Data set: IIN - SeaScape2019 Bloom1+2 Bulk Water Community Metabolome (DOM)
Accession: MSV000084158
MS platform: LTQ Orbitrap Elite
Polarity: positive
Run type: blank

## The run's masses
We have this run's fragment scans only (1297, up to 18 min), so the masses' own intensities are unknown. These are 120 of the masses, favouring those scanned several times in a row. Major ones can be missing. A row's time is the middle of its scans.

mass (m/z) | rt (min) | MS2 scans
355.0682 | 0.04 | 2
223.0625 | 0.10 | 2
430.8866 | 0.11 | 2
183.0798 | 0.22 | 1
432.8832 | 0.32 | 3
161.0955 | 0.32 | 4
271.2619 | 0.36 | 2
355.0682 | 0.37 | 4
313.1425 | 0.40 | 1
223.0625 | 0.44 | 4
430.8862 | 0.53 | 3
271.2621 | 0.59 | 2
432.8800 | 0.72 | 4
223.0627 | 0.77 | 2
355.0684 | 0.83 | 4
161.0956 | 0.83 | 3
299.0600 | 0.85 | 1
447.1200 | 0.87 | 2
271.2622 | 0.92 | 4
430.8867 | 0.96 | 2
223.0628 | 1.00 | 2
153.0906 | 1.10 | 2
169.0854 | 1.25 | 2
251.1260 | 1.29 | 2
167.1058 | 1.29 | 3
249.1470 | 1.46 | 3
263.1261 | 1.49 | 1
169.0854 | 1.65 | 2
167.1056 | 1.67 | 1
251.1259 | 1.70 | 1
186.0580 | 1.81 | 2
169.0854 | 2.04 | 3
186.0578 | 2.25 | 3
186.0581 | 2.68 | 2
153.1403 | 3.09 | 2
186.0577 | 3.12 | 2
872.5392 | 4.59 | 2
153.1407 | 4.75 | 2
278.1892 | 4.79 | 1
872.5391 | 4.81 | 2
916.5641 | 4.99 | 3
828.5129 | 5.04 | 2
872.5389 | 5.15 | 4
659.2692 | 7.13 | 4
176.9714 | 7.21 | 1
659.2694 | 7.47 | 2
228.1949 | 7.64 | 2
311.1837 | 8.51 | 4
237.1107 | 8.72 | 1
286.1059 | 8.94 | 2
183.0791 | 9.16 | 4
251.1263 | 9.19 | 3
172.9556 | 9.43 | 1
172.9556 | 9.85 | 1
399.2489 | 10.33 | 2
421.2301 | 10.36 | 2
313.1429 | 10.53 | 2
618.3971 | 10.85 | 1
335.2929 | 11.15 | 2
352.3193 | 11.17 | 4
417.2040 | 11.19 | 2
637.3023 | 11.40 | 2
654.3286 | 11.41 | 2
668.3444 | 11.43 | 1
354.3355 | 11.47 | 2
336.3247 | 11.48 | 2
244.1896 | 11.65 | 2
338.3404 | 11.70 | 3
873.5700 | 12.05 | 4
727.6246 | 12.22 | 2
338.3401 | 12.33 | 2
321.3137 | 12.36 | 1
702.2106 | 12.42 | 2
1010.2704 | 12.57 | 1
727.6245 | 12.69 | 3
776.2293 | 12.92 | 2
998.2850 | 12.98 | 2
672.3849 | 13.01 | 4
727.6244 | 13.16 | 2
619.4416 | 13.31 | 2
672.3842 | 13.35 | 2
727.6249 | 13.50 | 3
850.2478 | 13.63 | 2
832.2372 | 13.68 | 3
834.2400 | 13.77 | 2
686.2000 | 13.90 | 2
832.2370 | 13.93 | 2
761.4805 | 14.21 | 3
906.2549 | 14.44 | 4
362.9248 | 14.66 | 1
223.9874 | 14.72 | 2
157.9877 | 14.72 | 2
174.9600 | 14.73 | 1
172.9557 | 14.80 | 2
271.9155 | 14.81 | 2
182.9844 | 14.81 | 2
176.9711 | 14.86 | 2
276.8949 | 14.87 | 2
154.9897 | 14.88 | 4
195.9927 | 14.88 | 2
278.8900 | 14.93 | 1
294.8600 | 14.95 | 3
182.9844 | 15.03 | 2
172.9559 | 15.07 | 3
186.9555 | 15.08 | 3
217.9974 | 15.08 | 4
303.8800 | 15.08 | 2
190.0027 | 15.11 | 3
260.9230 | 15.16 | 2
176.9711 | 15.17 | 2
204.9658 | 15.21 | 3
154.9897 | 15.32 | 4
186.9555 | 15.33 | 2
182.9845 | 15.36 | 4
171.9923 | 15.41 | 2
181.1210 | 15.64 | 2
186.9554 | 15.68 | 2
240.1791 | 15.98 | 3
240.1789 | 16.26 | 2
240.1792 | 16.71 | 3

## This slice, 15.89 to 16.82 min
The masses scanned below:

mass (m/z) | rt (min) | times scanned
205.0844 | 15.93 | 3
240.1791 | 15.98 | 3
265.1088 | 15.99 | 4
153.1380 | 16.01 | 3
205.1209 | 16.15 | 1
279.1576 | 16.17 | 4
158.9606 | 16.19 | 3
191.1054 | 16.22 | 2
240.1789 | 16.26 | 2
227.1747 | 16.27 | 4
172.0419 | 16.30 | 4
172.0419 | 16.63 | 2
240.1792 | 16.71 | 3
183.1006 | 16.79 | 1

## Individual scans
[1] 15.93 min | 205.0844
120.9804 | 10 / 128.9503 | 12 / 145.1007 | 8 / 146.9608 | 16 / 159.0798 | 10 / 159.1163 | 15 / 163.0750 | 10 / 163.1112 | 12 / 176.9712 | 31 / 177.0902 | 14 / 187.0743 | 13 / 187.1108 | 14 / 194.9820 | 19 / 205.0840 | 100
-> Ion formula probably C12H13O3+. This ion alone may not settle the call.

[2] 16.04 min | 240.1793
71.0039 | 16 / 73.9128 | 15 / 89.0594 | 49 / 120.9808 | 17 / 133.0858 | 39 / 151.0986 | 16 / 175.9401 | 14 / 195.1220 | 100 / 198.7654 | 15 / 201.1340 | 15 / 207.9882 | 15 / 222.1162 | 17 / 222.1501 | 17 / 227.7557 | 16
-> Composition C10H26NO5+; not identified further. This scan alone may not settle the call.

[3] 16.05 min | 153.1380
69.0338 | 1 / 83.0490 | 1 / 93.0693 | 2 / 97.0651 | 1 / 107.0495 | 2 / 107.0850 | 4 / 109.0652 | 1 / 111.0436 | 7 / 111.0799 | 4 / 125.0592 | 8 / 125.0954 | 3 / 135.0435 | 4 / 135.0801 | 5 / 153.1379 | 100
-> Ion formula probably C9H17N2+. This spectrum alone may not be enough to confirm it.

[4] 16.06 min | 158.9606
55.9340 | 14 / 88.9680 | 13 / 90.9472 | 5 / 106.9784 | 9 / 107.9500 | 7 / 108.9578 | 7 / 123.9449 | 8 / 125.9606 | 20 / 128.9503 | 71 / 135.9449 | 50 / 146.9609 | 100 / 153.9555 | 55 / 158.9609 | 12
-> Likely inorganic or metal-containing ion. Estimated probability 0.80.

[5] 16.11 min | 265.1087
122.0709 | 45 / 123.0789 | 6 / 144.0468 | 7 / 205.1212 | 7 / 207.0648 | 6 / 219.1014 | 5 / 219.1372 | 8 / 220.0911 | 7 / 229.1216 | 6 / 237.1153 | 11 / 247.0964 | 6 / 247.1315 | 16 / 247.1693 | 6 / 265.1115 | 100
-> Ion formula probably C12H17N4OS+. Estimated probability 0.79.
Peak formulas, by exact mass:
  122.0709: C6H8N3+ loss of C6H9NOS
  123.0789: C6H9N3+•
  144.0468: C6H10NOS+ loss of C6H7N3
  205.1212: C11H15N3O+•
  237.1153: C11H17N4S+ loss of CO
  265.1115: C12H17N4OS+ precursor

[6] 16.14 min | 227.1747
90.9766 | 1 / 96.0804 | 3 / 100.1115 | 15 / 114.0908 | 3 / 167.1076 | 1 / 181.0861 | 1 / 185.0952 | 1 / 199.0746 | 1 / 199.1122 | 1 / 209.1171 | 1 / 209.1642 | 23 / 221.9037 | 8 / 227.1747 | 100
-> Neutral losses: H2O to 209.1642. By mass alone: 100.1115 C6H14N+, 96.0804 C6H10N+. Formula: undetermined. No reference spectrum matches.

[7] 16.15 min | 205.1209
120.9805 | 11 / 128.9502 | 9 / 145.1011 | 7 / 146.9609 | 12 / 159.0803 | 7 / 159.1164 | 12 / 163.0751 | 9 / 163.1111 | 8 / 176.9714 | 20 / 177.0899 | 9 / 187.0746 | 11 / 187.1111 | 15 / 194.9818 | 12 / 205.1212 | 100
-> Composition C13H17O2+; not identified further. Estimated probability 0.95.
Peak formulas, by exact mass:
  145.1011: C11H13+ loss of C2H4O2
  159.0803: C11H11O+ loss of C2H6O
  159.1164: C12H15+ loss of CH2O2
  163.0751: C10H11O2+ loss of C3H6
  163.1111: C11H15O+ loss of C2H2O
  177.0899: C11H13O2+ loss of C2H4
  187.1111: C13H15O+ loss of H2O
  205.1212: C13H17O2+ precursor

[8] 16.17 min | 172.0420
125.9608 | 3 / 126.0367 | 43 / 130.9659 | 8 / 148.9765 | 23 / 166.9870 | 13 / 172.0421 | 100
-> C7H10NO2S+; most likely C7H9NO2S as [M+H]+. No structure assigned.

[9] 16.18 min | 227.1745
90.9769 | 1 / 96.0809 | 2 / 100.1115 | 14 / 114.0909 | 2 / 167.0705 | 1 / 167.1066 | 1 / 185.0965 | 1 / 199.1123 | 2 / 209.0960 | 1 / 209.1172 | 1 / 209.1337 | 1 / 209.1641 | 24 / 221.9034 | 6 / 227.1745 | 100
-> C12H23N2O2+; most likely C12H22N2O2 as [M+H]+. No structure assigned. This scan alone may not settle the call. Estimated probability 0.87.
Possible structures for C12H22N2O2 [M+H]+ (probability):
  1,8-diazacyclotetradeca-7,14-diene-7,14-diol, OC1=NCCCCCC(O)=NCCCCC1 (38%)
  1,8-diazacyclotetradecane-2,7-dione, O=C1CCCCC(=O)NCCCCCCN1 (10%)
  6-(3,4,5,6-tetrahydro-2H-azepin-7-ylamino)hexanoic acid, O=C(O)CCCCCNC1=NCCCCC1 (5%)
  not listed (47%)
Peak formulas, by exact mass:
  96.0809: C6H10N+ loss of C6H13NO2
  100.1115: C6H14N+ loss of C6H9NO2
  114.0909: C6H12NO+ loss of C6H11NO
  167.1066: C10H15O2+ loss of C2H8N2
  209.1641: C12H21N2O+ loss of H2O
  227.1745: C12H23N2O2+ precursor

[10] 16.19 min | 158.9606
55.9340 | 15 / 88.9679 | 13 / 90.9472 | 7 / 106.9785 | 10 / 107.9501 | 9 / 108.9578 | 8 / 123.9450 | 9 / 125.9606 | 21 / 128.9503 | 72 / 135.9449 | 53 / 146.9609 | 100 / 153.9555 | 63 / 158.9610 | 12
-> Likely inorganic or metal-containing ion. Estimated probability 0.80.

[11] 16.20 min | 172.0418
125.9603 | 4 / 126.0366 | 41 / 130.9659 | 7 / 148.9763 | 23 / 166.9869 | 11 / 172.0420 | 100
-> C7H10NO2S+; most likely C7H9NO2S as [M+H]+. No structure assigned.

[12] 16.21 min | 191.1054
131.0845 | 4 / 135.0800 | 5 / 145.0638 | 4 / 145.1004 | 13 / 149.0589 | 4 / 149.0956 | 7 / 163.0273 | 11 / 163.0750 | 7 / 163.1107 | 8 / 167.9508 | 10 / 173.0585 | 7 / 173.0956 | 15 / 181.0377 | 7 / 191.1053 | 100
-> Composition C12H15O2+; not identified further. Estimated probability 1.00.
Peak formulas, by exact mass:
  131.0845: C10H11+ loss of C2H4O2
  135.0800: C9H11O+ loss of C3H4O
  145.0638: C10H9O+ loss of C2H6O
  145.1004: C11H13+ loss of CH2O2
  149.0589: C9H9O2+ loss of C3H6
  149.0956: C10H13O+ loss of C2H2O
  163.0750: C10H11O2+ loss of C2H4
  163.1107: C11H15O+ loss of CO
  173.0956: C12H13O+ loss of H2O
  191.1053: C12H15O2+ precursor

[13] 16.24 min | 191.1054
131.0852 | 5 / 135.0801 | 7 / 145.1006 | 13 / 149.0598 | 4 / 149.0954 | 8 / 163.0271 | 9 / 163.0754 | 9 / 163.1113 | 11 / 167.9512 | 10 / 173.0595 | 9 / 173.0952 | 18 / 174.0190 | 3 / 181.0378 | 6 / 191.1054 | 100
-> Composition C12H15O2+; not identified further. Estimated probability 1.00.
Peak formulas, by exact mass:
  131.0852: C10H11+ loss of C2H4O2
  135.0801: C9H11O+ loss of C3H4O
  145.1006: C11H13+ loss of CH2O2
  149.0598: C9H9O2+ loss of C3H6
  149.0954: C10H13O+ loss of C2H2O
  163.0754: C10H11O2+ loss of C2H4
  163.1113: C11H15O+ loss of CO
  173.0952: C12H13O+ loss of H2O
  191.1054: C12H15O2+ precursor

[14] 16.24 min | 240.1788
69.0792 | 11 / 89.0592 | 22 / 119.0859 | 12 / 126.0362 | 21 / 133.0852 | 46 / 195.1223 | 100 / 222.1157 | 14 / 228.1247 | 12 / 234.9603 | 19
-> C10H26NO5+; most likely C10H22O5 as [M+NH4]+. No structure assigned. Estimated probability 0.79. Likely class: Organooxygen compounds.
Possible structures for C10H22O5 [M+NH4]+ (probability):
  3,6,9,12-Tetraoxatetradecan-1-ol, CCOCCOCCOCCOCCO (49%)
  not listed (51%)
Peak formulas, by exact mass:
  89.0592: C4H9O2+
  119.0859: C9H11+
  195.1223: C8H19O5+ loss of C2H7N

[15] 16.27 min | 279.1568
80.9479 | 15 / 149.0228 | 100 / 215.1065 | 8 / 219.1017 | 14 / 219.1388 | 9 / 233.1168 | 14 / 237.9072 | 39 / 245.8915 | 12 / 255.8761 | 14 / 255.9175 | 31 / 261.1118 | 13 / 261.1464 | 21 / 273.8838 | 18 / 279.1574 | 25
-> Composition C16H23O4+; not identified further. Estimated probability 0.97. Likely class: Benzene and substituted derivatives.
Possible structures for C16H22O4 [M+H]+ (probability):
  Dibutyl phthalate, CCCCOC(=O)c1ccccc1C(=O)OCCCC (25%)
  Octyl hydrogen phthalate, CCCCCCCCOC(=O)c1ccccc1C(=O)O (5%)
  Diisobutyl phthalate, CC(C)COC(=O)c1ccccc1C(=O)OCC(C)C (4%)
  Butyl isobutyl phthalate, CCCCOC(=O)c1ccccc1C(=O)OCC(C)C (4%)
  not listed (62%)
Peak formulas, by exact mass:
  149.0228: C8H5O3+ loss of C8H18O
  215.1065: C14H15O2+
  219.1017: C13H15O3+ loss of C3H8O
  233.1168: C14H17O3+ loss of C2H6O
  261.1464: C16H21O3+ loss of H2O
  279.1574: C16H23O4+ precursor

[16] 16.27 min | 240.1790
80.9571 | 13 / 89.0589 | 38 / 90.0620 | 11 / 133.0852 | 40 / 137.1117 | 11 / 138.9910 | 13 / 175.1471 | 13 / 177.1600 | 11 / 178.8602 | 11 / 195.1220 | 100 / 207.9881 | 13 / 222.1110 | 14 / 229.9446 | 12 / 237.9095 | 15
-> Ion formula probably C10H26NO5+. This scan alone may not settle the call.

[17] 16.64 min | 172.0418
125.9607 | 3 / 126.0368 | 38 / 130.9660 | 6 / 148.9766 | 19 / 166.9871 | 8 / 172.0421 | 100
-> C7H10NO2S+; most likely C7H9NO2S as [M+H]+. No structure assigned. Estimated probability 0.80.
Peak formulas, by exact mass:
  126.0368: C6H8NS+ loss of CH2O2
  172.0421: C7H10NO2S+ precursor

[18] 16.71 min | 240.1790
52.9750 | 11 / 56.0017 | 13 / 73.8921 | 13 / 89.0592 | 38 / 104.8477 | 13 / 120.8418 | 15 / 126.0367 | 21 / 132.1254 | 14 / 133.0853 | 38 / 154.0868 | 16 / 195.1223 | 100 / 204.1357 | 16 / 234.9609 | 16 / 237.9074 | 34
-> Ion formula probably C10H26NO5+. This scan alone may not settle the call.

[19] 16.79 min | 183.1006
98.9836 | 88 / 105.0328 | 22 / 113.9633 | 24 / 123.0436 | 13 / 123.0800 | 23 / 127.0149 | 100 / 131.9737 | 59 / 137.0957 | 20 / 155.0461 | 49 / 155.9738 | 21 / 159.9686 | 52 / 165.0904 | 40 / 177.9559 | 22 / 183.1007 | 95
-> Ion formula probably C10H15O3+. This spectrum alone may not be enough to confirm it. Much of the strong signal is not assigned to this ion.

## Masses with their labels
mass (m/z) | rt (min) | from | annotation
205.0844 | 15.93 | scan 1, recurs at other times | tentatively C12H13O3+ (perhaps background, or a peak's tail)
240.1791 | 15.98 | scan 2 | probably C10H26NO5+
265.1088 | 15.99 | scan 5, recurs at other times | tentatively C12H17N4OS+ (perhaps background, or a peak's tail)
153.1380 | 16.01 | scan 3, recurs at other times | tentatively C9H17N2+ (perhaps background, or a peak's tail)
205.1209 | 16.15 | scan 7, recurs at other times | C13H17O2+ (perhaps background, or a peak's tail)
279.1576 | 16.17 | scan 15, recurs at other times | C16H23O4+ (perhaps background, or a peak's tail)
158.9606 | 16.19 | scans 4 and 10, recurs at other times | probably an inorganic or metal-containing ion (perhaps background, or a peak's tail)
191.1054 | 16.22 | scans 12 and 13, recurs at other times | C12H15O2+ (perhaps background, or a peak's tail)
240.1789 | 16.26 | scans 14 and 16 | probably C10H22O5 [M+NH4]+
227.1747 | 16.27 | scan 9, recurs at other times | probably C12H22N2O2 [M+H]+ (perhaps background, or a peak's tail)
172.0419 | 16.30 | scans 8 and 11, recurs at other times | probably C7H9NO2S [M+H]+ (perhaps background, or a peak's tail)
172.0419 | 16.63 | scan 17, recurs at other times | probably C7H9NO2S [M+H]+ (perhaps background, or a peak's tail)
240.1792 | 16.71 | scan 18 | tentatively C10H26NO5+
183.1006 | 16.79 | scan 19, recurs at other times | tentatively C10H15O3+ (the spectrum may be mixed) (perhaps background, or a peak's tail)